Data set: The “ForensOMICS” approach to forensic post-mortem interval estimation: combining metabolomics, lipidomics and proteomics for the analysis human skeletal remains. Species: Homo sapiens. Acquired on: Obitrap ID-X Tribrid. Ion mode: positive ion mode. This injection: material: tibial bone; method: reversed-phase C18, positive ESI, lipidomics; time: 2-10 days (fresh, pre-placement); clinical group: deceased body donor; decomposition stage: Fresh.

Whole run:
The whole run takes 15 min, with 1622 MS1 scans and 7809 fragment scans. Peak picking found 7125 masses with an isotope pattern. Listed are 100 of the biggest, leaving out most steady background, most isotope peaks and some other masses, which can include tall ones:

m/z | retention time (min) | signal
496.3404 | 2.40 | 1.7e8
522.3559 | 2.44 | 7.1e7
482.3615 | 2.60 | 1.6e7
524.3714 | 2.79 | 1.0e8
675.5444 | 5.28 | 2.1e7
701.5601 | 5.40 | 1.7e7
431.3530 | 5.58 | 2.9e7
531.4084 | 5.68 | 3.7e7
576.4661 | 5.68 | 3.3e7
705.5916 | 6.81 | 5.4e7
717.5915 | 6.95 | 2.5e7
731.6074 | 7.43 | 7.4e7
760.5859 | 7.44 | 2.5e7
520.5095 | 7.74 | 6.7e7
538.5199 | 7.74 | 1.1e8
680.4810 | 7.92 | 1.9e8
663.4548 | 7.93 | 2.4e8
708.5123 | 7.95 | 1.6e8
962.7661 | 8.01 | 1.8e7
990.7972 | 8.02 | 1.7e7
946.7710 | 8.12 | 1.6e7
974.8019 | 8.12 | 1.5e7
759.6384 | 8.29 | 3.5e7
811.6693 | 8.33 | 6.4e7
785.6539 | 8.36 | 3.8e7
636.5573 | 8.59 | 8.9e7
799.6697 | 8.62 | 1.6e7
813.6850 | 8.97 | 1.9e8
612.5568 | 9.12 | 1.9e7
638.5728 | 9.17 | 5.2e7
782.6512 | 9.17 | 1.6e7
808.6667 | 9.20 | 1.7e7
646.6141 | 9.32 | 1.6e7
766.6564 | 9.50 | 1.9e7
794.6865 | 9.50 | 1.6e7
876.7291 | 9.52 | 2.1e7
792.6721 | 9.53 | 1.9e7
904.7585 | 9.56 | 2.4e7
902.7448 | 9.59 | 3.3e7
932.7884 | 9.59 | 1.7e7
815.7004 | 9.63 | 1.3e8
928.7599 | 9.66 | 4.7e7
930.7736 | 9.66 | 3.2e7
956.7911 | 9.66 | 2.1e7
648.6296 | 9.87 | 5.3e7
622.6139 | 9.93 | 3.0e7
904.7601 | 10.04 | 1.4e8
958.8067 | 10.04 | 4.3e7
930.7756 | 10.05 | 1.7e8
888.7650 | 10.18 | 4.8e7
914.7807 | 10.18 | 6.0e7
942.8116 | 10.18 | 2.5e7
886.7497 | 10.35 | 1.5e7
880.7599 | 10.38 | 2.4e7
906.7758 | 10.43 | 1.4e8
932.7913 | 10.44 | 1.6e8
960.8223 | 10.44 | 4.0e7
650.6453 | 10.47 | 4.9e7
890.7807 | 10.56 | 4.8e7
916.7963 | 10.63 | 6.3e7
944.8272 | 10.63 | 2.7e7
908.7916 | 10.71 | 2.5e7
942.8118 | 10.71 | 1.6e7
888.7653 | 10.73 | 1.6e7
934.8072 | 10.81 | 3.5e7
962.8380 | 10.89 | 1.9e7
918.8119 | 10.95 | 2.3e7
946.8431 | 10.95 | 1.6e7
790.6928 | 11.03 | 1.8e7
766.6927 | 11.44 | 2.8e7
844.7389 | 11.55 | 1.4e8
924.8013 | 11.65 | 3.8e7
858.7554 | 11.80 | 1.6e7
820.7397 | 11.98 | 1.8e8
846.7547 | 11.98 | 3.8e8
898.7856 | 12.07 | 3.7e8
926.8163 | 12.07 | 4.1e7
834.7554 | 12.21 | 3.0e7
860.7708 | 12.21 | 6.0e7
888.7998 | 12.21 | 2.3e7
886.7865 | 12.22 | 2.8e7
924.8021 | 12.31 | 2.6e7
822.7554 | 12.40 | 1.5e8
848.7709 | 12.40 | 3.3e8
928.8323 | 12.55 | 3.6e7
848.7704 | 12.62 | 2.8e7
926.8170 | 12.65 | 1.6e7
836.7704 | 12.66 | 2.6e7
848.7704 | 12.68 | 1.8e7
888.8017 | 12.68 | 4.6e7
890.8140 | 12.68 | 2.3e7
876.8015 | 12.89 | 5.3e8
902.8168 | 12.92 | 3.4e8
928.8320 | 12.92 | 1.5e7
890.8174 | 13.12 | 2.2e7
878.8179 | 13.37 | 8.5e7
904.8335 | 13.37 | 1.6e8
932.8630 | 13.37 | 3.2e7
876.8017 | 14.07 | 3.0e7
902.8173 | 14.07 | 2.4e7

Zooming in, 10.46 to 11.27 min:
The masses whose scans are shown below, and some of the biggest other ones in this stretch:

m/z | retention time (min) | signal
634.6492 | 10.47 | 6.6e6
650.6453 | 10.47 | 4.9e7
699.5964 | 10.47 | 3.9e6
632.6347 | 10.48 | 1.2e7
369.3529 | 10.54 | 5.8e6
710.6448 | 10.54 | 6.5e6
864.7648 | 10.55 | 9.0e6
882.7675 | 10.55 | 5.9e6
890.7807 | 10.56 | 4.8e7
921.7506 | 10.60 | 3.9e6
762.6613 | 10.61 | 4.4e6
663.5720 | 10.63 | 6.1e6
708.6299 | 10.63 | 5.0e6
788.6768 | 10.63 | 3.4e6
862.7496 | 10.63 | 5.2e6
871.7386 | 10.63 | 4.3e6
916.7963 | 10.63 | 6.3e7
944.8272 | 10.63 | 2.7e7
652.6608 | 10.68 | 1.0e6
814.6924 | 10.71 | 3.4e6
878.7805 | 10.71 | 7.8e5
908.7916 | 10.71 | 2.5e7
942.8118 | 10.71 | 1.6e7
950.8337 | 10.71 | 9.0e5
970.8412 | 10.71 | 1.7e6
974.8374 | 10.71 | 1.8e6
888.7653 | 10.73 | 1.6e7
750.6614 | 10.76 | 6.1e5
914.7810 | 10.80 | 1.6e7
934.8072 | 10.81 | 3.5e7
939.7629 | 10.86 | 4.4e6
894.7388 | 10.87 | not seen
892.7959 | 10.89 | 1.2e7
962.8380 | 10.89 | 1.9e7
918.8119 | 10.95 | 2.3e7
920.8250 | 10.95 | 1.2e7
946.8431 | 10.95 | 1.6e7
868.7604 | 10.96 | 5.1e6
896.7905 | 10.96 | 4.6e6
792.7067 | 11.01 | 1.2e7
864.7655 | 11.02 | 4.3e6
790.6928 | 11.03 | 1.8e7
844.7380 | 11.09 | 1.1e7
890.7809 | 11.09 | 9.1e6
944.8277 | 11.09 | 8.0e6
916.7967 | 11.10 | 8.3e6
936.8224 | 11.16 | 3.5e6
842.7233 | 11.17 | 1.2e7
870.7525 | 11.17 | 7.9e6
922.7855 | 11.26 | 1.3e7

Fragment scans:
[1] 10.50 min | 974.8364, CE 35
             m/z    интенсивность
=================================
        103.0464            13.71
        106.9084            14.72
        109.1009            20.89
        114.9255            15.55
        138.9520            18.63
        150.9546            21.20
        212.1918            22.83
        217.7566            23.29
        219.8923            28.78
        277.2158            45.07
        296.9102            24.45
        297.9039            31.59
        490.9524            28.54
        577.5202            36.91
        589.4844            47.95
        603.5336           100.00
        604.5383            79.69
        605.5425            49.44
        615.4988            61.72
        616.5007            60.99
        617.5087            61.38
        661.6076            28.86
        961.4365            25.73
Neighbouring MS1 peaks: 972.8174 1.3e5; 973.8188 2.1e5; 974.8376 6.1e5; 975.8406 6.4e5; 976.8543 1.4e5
Ion formula probably C60H112NO8+. This scan alone may not settle the call.

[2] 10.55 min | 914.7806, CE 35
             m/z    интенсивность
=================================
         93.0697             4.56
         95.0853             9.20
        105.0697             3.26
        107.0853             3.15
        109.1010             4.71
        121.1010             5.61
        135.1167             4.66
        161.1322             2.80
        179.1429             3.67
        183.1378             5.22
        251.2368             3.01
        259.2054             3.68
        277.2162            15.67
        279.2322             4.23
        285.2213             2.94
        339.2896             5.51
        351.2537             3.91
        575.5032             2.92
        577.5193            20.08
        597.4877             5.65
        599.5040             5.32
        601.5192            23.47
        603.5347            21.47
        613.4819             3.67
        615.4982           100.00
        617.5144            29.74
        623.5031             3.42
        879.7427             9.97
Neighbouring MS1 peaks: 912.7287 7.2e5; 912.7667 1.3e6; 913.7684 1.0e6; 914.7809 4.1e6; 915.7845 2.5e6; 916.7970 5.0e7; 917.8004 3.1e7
Ion formula probably C57H104NO7+.
Peak formulas, by exact mass: 879.7427 C57H99O6+ loss of H2O + NH3; 617.5144 C39H69O5+; 615.4982 C39H67O5+; 603.5347 C39H71O4+; 601.5192 C39H69O4+; 599.5040 C39H67O4+; 597.4877 C39H65O4+; 577.5193 C37H69O4+; 339.2896 C21H39O3+; 279.2322 C18H31O2+; 277.2162 C18H29O2+; 183.1378 C11H19O2+; 135.1167 C10H15+; 121.1010 C9H13+; 109.1010 C8H13+; 95.0853 C7H11+; 93.0697 C7H9+

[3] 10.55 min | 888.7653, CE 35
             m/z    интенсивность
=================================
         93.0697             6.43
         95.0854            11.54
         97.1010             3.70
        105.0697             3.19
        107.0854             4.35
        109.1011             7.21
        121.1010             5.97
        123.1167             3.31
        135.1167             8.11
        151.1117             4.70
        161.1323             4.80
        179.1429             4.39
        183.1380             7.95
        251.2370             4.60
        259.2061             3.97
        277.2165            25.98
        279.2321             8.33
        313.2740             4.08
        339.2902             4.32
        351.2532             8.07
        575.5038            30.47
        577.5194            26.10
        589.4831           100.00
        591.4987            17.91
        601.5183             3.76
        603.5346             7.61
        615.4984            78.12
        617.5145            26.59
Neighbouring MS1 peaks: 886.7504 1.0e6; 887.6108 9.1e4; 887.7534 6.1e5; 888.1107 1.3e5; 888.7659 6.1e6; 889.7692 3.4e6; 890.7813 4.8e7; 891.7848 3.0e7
Ion C55H102NO7+, likely [M+NH4]+ of C55H98O7; structure open. Class: Glycerolipids.
Peak formulas, by exact mass: 617.5145 C39H69O5+; 615.4984 C39H67O5+; 603.5346 C39H71O4+; 591.4987 C37H67O5+; 589.4831 C37H65O5+; 577.5194 C37H69O4+; 575.5038 C37H67O4+; 351.2532 C21H35O4+; 339.2902 C21H39O3+; 313.2740 C19H37O3+; 279.2321 C18H31O2+; 277.2165 C18H29O2+; 251.2370 C17H31O+; 183.1380 C11H19O2+; 179.1429 C12H19O+; 161.1323 C12H17+; 151.1117 C10H15O+; 135.1167 C10H15+; 121.1010 C9H13+; 109.1011 C8H13+; 107.0854 C8H11+; 95.0854 C7H11+; 93.0697 C7H9+

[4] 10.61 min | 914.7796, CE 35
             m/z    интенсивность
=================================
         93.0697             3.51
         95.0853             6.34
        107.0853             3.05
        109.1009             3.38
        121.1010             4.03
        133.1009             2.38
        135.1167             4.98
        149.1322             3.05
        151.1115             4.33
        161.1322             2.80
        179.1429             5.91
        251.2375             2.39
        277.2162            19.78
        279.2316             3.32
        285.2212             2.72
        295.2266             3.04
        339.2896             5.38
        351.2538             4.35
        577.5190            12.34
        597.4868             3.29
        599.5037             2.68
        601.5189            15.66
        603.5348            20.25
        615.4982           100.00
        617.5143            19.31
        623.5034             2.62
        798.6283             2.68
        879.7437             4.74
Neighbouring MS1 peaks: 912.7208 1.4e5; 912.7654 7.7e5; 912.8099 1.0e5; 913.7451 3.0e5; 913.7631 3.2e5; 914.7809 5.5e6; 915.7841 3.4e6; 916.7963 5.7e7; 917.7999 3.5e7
Ion formula probably C57H104NO7+.
Peak formulas, by exact mass: 879.7437 C57H99O6+ loss of H2O + NH3; 617.5143 C39H69O5+; 615.4982 C39H67O5+; 603.5348 C39H71O4+; 601.5189 C39H69O4+; 577.5190 C37H69O4+; 351.2538 C21H35O4+; 339.2896 C21H39O3+; 277.2162 C18H29O2+; 179.1429 C12H19O+; 151.1115 C10H15O+; 135.1167 C10H15+; 121.1010 C9H13+; 95.0853 C7H11+

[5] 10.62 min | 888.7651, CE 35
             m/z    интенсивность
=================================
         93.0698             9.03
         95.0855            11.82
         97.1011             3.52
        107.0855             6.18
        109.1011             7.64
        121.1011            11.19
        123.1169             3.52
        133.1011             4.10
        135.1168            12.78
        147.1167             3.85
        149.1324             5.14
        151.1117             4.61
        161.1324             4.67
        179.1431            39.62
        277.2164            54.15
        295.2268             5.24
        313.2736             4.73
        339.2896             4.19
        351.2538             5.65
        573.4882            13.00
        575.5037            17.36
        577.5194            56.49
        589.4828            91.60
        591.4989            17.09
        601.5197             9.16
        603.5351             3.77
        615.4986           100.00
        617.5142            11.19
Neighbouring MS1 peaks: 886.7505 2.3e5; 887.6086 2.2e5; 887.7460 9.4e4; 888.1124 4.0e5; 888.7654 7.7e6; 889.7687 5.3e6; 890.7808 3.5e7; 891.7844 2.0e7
Ion C55H102NO7+, likely [M+NH4]+ of C55H98O7; structure open. Class: Glycerolipids.
Peak formulas, by exact mass: 617.5142 C39H69O5+; 615.4986 C39H67O5+; 601.5197 C39H69O4+; 591.4989 C37H67O5+; 589.4828 C37H65O5+; 577.5194 C37H69O4+; 575.5037 C37H67O4+; 573.4882 C37H65O4+; 351.2538 C21H35O4+; 339.2896 C21H39O3+; 313.2736 C19H37O3+; 295.2268 C18H31O3+; 277.2164 C18H29O2+; 179.1431 C12H19O+; 161.1324 C12H17+; 151.1117 C10H15O+; 149.1324 C11H17+; 135.1168 C10H15+; 133.1011 C10H13+; 121.1011 C9H13+; 109.1011 C8H13+; 107.0855 C8H11+; 95.0855 C7H11+; 93.0698 C7H9+

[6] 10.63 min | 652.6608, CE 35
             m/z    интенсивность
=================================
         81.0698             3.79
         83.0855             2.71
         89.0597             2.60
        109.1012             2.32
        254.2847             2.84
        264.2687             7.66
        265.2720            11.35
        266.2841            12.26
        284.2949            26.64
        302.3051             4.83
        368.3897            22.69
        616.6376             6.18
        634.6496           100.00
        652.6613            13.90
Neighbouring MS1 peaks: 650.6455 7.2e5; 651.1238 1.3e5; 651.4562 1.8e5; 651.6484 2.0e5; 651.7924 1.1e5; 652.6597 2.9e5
Cer 42:0;O2, C42H85NO3, [M+H]+ (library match). Compound class: ceramide.
Peak formulas, by exact mass: 652.6613 precursor; 634.6496 C42H84NO2+ loss of H2O; 616.6376 C42H82NO+ loss of 2 H2O; 368.3897 C24H50NO+; 302.3051 C18H40NO2+; 284.2949 C18H38NO+; 266.2841 C18H36N+; 254.2847 C17H36N+; 109.1012 C8H13+

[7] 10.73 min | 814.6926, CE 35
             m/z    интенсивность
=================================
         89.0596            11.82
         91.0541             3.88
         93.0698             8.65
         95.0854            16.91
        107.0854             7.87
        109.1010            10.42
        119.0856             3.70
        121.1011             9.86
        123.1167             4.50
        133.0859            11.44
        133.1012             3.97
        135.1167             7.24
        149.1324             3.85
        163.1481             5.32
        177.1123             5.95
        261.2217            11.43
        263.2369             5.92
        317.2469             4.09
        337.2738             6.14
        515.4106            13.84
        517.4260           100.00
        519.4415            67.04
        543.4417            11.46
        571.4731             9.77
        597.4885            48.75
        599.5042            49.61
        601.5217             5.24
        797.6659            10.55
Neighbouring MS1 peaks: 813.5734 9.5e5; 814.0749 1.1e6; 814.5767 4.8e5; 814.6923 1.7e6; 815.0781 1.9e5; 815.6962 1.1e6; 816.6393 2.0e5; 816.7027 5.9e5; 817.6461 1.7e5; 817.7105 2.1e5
Ion C51H92NO6+, likely [M+NH4]+ of C51H88O6; structure open. Class: Glycerolipids.
Peak formulas, by exact mass: 797.6659 C51H89O6+ loss of NH3; 599.5042 C39H67O4+; 597.4885 C39H65O4+; 571.4731 C37H63O4+; 543.4417 C35H59O4+; 519.4415 C33H59O4+; 517.4260 C33H57O4+; 515.4106 C33H55O4+; 337.2738 C21H37O3+; 317.2469 C21H33O2+; 263.2369 C18H31O+; 261.2217 C18H29O+; 163.1481 C12H19+; 135.1167 C10H15+; 123.1167 C9H15+; 121.1011 C9H13+; 109.1010 C8H13+; 107.0854 C8H11+; 95.0854 C7H11+; 93.0698 C7H9+

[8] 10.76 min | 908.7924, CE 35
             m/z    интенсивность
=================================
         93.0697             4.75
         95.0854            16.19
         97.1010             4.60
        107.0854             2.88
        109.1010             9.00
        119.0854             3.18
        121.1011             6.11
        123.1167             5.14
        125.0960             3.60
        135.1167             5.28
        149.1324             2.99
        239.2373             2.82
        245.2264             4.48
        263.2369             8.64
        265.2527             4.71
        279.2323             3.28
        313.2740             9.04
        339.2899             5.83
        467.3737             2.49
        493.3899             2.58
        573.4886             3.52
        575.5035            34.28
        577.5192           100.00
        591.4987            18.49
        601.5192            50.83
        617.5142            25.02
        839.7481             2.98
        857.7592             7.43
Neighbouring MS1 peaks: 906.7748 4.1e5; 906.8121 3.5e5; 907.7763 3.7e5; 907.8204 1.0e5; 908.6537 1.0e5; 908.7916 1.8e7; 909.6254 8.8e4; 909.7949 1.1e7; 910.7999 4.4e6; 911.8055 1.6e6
Ion formula probably C55H106NO8+.
Peak formulas, by exact mass: 591.4987 C37H67O5+; 577.5192 C37H69O4+; 575.5035 C37H67O4+; 339.2899 C21H39O3+; 313.2740 C19H37O3+; 265.2527 C18H33O+; 263.2369 C18H31O+; 245.2264 C18H29+; 135.1167 C10H15+; 123.1167 C9H15+; 121.1011 C9H13+; 109.1010 C8H13+; 97.1010 C7H13+; 95.0854 C7H11+; 93.0697 C7H9+

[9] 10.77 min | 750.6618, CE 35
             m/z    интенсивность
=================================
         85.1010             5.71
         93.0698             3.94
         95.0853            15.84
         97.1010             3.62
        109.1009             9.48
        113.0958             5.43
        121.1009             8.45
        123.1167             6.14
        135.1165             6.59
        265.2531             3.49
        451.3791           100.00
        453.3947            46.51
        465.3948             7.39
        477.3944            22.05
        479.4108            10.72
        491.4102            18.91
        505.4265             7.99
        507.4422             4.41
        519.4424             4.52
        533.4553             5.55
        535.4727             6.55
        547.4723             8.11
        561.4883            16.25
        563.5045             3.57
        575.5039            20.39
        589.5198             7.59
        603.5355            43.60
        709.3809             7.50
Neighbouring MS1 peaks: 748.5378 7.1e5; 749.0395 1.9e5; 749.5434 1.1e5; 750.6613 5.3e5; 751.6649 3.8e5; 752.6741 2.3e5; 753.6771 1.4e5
triacylglycerol; TG 43:2; C46H84O6; [M+NH4]+.
Peak formulas, by exact mass: 603.5355 C39H71O4+; 589.5198 C38H69O4+; 575.5039 C37H67O4+; 561.4883 C36H65O4+; 547.4723 C35H63O4+; 535.4727 C34H63O4+; 533.4553 C34H61O4+; 519.4424 C33H59O4+; 507.4422 C32H59O4+; 505.4265 C32H57O4+; 491.4102 C31H55O4+; 479.4108 C30H55O4+; 477.3944 C30H53O4+; 465.3948 C29H53O4+; 453.3947 C28H53O4+; 451.3791 C28H51O4+; 135.1165 C10H15+; 123.1167 C9H15+; 121.1009 C9H13+; 113.0958 C7H13O+; 109.1009 C8H13+; 95.0853 C7H11+; 85.1010 C6H13+

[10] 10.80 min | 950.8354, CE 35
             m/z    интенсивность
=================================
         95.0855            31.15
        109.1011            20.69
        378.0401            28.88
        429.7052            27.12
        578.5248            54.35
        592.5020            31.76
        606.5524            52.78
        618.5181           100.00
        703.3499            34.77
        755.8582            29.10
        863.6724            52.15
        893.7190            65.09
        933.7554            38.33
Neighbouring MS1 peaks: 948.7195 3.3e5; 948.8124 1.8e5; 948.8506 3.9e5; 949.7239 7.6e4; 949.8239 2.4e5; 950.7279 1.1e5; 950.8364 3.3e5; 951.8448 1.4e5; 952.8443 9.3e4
Fragments with one fitting formula: 109.1011 C8H13+, 95.0855 C7H11+.

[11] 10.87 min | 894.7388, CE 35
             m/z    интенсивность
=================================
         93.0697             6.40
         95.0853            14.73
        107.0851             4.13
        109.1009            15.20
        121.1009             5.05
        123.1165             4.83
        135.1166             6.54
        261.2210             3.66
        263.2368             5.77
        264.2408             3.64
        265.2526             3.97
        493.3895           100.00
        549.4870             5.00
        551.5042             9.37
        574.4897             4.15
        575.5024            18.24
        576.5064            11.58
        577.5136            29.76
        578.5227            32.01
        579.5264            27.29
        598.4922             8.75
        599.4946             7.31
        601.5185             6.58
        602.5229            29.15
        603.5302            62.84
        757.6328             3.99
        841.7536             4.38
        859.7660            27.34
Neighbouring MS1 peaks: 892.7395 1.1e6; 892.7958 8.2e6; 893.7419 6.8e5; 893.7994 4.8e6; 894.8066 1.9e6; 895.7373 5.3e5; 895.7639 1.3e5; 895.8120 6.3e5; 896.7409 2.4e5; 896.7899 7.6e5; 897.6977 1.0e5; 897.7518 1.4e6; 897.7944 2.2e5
Fragments with one fitting formula: 135.1166 C10H15+, 121.1009 C9H13+, 109.1009 C8H13+, 95.0853 C7H11+, 93.0697 C7H9+.

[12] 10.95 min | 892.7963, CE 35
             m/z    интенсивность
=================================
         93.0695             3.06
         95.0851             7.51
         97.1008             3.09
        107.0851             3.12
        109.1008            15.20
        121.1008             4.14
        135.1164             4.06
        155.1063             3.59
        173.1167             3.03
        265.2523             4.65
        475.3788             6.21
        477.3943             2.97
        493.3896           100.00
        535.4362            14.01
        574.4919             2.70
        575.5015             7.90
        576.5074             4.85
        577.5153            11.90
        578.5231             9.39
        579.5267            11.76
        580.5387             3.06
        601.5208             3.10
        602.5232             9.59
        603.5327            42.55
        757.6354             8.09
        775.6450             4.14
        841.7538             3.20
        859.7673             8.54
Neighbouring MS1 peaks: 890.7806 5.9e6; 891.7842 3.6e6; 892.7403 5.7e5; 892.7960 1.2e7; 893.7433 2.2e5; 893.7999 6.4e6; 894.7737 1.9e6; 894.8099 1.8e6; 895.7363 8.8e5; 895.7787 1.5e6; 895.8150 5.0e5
Ion formula probably C55H106NO7+.
Peak formulas, by exact mass: 603.5327 C39H71O4+; 575.5015 C37H67O4+; 535.4362 C33H59O5+; 493.3896 C30H53O5+; 475.3788 C30H51O4+; 265.2523 C18H33O+; 135.1164 C10H15+; 121.1008 C9H13+; 109.1008 C8H13+; 95.0851 C7H11+

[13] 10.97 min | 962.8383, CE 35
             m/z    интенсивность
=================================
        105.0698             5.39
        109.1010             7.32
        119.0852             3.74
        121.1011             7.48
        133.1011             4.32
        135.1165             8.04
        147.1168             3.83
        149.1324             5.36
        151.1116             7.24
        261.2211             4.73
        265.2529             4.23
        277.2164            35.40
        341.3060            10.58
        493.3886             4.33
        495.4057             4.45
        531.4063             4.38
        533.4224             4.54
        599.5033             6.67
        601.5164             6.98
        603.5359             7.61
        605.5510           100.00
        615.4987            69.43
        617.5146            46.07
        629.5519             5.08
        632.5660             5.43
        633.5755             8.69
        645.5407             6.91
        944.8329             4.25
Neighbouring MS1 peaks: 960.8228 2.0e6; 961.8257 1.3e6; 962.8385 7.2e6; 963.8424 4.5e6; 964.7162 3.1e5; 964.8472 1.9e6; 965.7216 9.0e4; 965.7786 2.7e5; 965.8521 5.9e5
Ion formula probably C59H112NO8+.
Peak formulas, by exact mass: 629.5519 C41H73O4+; 617.5146 C39H69O5+; 605.5510 C39H73O4+; 603.5359 C39H71O4+; 601.5164 C39H69O4+; 495.4057 C30H55O5+; 493.3886 C30H53O5+; 341.3060 C21H41O3+; 277.2164 C18H29O2+; 265.2529 C18H33O+; 261.2211 C18H29O+; 151.1116 C10H15O+; 149.1324 C11H17+; 135.1165 C10H15+; 133.1011 C10H13+; 121.1011 C9H13+; 109.1010 C8H13+; 105.0698 C8H9+

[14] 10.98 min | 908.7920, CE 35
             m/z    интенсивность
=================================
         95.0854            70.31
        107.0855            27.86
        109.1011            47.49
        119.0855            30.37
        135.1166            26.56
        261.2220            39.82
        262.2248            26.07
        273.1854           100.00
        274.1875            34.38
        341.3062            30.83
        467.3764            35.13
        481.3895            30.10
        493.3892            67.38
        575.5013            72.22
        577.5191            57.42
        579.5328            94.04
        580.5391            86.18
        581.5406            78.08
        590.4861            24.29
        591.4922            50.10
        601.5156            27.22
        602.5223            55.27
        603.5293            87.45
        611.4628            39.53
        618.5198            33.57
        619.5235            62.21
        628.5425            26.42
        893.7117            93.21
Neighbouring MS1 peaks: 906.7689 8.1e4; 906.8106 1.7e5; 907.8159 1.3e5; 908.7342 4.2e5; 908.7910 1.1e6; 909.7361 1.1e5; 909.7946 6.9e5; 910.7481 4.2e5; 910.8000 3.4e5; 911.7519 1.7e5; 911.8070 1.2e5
Fragments with one fitting formula: 135.1166 C10H15+, 119.0855 C9H11+, 109.1011 C8H13+, 107.0855 C8H11+, 95.0854 C7H11+.

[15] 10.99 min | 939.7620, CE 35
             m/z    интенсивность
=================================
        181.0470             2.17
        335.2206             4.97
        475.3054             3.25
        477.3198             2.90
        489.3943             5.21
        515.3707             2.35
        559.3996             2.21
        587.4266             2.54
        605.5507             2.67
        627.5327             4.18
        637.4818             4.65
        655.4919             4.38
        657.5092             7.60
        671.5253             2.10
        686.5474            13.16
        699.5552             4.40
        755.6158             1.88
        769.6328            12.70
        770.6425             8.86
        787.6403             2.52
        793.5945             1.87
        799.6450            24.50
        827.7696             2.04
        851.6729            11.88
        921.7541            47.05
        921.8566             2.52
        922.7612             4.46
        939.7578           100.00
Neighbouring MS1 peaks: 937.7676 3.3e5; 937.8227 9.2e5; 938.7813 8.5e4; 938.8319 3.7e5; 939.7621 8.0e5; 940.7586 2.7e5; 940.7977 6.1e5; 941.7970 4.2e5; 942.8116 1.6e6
Ion formula probably C57H104NaO8+.
Peak formulas, by exact mass: 939.7578 precursor; 921.7541 C57H102NaO7+ loss of H2O; 851.6729 C52H92NaO7+ loss of C5H12O; 799.6450 C50H87O7+; 787.6403 C47H88NaO7+; 770.6425 C49H86O6+•; 671.5253 C42H71O6+; 657.5092 C41H69O6+; 655.4919 C39H68NaO6+; 637.4818 C39H66NaO5+; 605.5507 C39H73O4+; 587.4266 C34H60NaO6+; 559.3996 C34H55O6+; 489.3943 C31H53O4+; 475.3054 C28H43O6+; 335.2206 C20H31O4+; 181.0470 C7H10NaO4+

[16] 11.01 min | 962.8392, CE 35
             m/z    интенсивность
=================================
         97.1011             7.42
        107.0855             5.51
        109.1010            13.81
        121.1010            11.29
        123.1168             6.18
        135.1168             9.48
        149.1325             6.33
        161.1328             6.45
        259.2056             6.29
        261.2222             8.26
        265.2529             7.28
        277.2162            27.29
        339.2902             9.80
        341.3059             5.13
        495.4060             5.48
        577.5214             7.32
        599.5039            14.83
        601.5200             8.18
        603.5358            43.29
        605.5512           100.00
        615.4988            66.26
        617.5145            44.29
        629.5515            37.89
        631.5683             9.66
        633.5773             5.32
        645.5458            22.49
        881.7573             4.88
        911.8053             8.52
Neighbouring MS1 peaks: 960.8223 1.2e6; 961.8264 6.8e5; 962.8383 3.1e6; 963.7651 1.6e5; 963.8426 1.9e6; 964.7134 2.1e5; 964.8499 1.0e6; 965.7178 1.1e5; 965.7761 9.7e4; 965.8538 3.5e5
Ion formula probably C59H112NO8+.
Peak formulas, by exact mass: 881.7573 C57H101O6+; 645.5458 C41H73O5+; 629.5515 C41H73O4+; 617.5145 C39H69O5+; 605.5512 C39H73O4+; 603.5358 C39H71O4+; 601.5200 C39H69O4+; 341.3059 C21H41O3+; 339.2902 C21H39O3+; 277.2162 C18H29O2+; 265.2529 C18H33O+; 261.2222 C18H29O+; 259.2056 C18H27O+; 161.1328 C12H17+; 149.1325 C11H17+; 135.1168 C10H15+; 123.1168 C9H15+; 121.1010 C9H13+; 109.1010 C8H13+; 107.0855 C8H11+; 97.1011 C7H13+

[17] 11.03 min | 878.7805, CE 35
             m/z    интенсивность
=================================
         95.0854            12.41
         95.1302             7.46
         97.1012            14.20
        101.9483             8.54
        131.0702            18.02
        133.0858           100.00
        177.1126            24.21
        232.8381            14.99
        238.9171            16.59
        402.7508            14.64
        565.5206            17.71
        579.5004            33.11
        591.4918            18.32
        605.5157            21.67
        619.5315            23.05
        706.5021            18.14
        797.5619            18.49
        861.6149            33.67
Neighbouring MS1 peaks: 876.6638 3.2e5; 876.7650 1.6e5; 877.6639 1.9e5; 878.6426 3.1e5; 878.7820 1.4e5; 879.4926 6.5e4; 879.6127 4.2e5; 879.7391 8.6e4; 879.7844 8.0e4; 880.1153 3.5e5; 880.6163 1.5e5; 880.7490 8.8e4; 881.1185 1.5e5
Ion formula probably C54H104NO7+. The spectrum may be mixed.
Peak formulas, by exact mass: 619.5315 C39H71O5+; 605.5157 C38H69O5+; 565.5206 C36H69O4+; 131.0702 C6H11O3+; 97.1012 C7H13+; 95.0854 C7H11+

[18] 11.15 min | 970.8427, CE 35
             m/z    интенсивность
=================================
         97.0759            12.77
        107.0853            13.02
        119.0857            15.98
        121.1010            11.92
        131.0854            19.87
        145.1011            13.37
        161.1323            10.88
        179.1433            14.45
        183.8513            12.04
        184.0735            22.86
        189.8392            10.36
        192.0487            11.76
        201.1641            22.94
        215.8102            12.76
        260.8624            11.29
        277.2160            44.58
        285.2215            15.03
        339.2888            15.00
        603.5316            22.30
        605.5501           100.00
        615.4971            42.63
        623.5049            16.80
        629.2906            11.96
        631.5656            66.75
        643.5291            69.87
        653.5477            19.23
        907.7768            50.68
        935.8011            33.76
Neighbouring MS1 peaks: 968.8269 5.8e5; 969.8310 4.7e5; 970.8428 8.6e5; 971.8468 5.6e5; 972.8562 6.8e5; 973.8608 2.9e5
Fragments with one fitting formula: 161.1323 C12H17+, 145.1011 C11H13+, 131.0854 C10H11+, 121.1010 C9H13+, 119.0857 C9H11+, 107.0853 C8H11+, 97.0759 C5H9N2+.

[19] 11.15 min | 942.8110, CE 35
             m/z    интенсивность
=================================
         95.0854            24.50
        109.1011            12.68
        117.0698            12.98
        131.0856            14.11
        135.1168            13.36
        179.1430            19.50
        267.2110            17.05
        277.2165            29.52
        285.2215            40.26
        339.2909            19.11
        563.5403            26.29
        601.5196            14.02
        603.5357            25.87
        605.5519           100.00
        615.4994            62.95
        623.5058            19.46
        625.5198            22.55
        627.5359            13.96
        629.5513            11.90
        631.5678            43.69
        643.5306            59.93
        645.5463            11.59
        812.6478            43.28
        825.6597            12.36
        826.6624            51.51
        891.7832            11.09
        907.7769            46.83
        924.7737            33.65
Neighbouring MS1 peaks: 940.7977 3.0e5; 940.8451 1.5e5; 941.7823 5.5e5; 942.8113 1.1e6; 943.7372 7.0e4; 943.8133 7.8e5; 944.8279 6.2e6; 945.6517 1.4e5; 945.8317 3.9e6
Ion formula probably C59H108NO7+. This scan alone may not settle the call.
Peak formulas, by exact mass: 924.7737 C59H104O7+•; 907.7769 C59H103O6+ loss of H2O + NH3; 645.5463 C41H73O5+; 643.5306 C41H71O5+; 631.5678 C41H75O4+; 629.5513 C41H73O4+; 627.5359 C41H71O4+; 625.5198 C41H69O4+; 615.4994 C39H67O5+; 603.5357 C39H71O4+; 601.5196 C39H69O4+; 563.5403 C37H71O3+; 339.2909 C24H37N+•; 285.2215 C20H29O+; 277.2165 C18H29O2+; 267.2110 C20H27+; 179.1430 C12H19O+; 135.1168 C10H15+; 131.0856 C10H11+; 117.0698 C9H9+; 109.1011 C8H13+; 95.0854 C7H11+

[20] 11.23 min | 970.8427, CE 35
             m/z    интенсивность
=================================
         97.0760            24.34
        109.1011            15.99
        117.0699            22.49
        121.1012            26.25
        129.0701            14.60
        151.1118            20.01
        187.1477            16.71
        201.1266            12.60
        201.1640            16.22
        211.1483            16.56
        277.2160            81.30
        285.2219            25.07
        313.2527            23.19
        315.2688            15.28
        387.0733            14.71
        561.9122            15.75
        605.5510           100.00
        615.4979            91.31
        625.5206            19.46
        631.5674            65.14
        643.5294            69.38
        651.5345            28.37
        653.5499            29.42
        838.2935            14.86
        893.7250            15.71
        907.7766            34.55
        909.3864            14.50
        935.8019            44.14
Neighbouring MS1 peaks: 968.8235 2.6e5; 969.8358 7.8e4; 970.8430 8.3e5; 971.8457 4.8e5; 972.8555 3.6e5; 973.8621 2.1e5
Mass differences fit H2O + NH3 to 935.8019. Fragments with one fitting formula: 151.1118 C10H15O+, 129.0701 C10H9+, 121.1012 C9H13+, 117.0699 C9H9+, 109.1011 C8H13+, 97.0760 C5H9N2+.

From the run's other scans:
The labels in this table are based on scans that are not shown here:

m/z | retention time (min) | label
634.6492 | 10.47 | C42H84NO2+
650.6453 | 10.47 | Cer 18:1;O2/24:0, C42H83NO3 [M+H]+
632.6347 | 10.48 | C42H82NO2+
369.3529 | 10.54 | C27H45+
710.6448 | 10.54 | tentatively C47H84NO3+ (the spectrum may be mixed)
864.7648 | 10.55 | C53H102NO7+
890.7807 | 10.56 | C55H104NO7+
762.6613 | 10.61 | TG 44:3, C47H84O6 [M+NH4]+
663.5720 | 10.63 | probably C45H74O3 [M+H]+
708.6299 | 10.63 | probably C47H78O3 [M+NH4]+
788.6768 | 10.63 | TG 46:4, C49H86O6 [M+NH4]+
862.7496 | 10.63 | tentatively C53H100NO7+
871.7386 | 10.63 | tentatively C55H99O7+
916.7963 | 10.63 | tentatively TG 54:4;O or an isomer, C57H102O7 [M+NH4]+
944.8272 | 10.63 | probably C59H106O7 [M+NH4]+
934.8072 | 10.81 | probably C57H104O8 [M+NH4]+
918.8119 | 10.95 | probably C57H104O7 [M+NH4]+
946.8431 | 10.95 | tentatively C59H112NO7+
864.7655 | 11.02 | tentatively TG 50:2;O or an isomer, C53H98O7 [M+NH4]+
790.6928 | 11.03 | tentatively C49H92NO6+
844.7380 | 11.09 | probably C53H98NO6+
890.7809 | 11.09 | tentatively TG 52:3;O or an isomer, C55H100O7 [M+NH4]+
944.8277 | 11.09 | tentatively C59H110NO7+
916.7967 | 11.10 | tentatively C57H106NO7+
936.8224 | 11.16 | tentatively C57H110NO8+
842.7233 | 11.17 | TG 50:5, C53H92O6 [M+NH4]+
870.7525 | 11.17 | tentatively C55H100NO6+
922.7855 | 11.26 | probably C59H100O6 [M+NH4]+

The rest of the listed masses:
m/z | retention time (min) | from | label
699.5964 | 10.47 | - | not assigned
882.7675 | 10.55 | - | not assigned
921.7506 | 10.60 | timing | probably [M+Na]+ of the molecule that gives 916.7963 (tentatively TG 54:4;O or an isomer)
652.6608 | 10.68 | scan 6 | putatively Cer 42:0;O2, C42H85NO3 [M+H]+
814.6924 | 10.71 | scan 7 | probably C51H88O6 [M+NH4]+
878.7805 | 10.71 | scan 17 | tentatively C54H104NO7+ (the spectrum may be mixed)
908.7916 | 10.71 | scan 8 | tentatively C55H106NO8+
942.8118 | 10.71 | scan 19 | tentatively C59H108NO7+
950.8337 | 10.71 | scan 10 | not assigned
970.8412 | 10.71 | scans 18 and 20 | not assigned
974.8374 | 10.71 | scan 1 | tentatively C60H112NO8+
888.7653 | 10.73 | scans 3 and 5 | probably C55H98O7 [M+NH4]+
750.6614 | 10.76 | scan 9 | TG 43:2, C46H84O6 [M+NH4]+
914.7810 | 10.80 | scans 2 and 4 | tentatively C57H104NO7+
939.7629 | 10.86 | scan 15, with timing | probably [M+Na]+ of the molecule that gives 934.8072 (C57H104O8)
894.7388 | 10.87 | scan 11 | not assigned
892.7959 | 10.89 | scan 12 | tentatively C55H106NO7+
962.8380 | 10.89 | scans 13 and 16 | tentatively C59H112NO8+
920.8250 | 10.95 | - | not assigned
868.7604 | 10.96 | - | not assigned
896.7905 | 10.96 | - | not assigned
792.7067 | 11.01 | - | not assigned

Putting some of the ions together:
- At 10.63 min, 2 masses probably come from one molecule, tentatively TG 54:4;O or an isomer (C57H102O7): 916.7963 [M+NH4]+ and 921.7506 [M+Na]+.
- At 10.81 min, 2 masses probably come from one molecule, C57H104O8: 934.8072 [M+NH4]+ and 939.7629 [M+Na]+.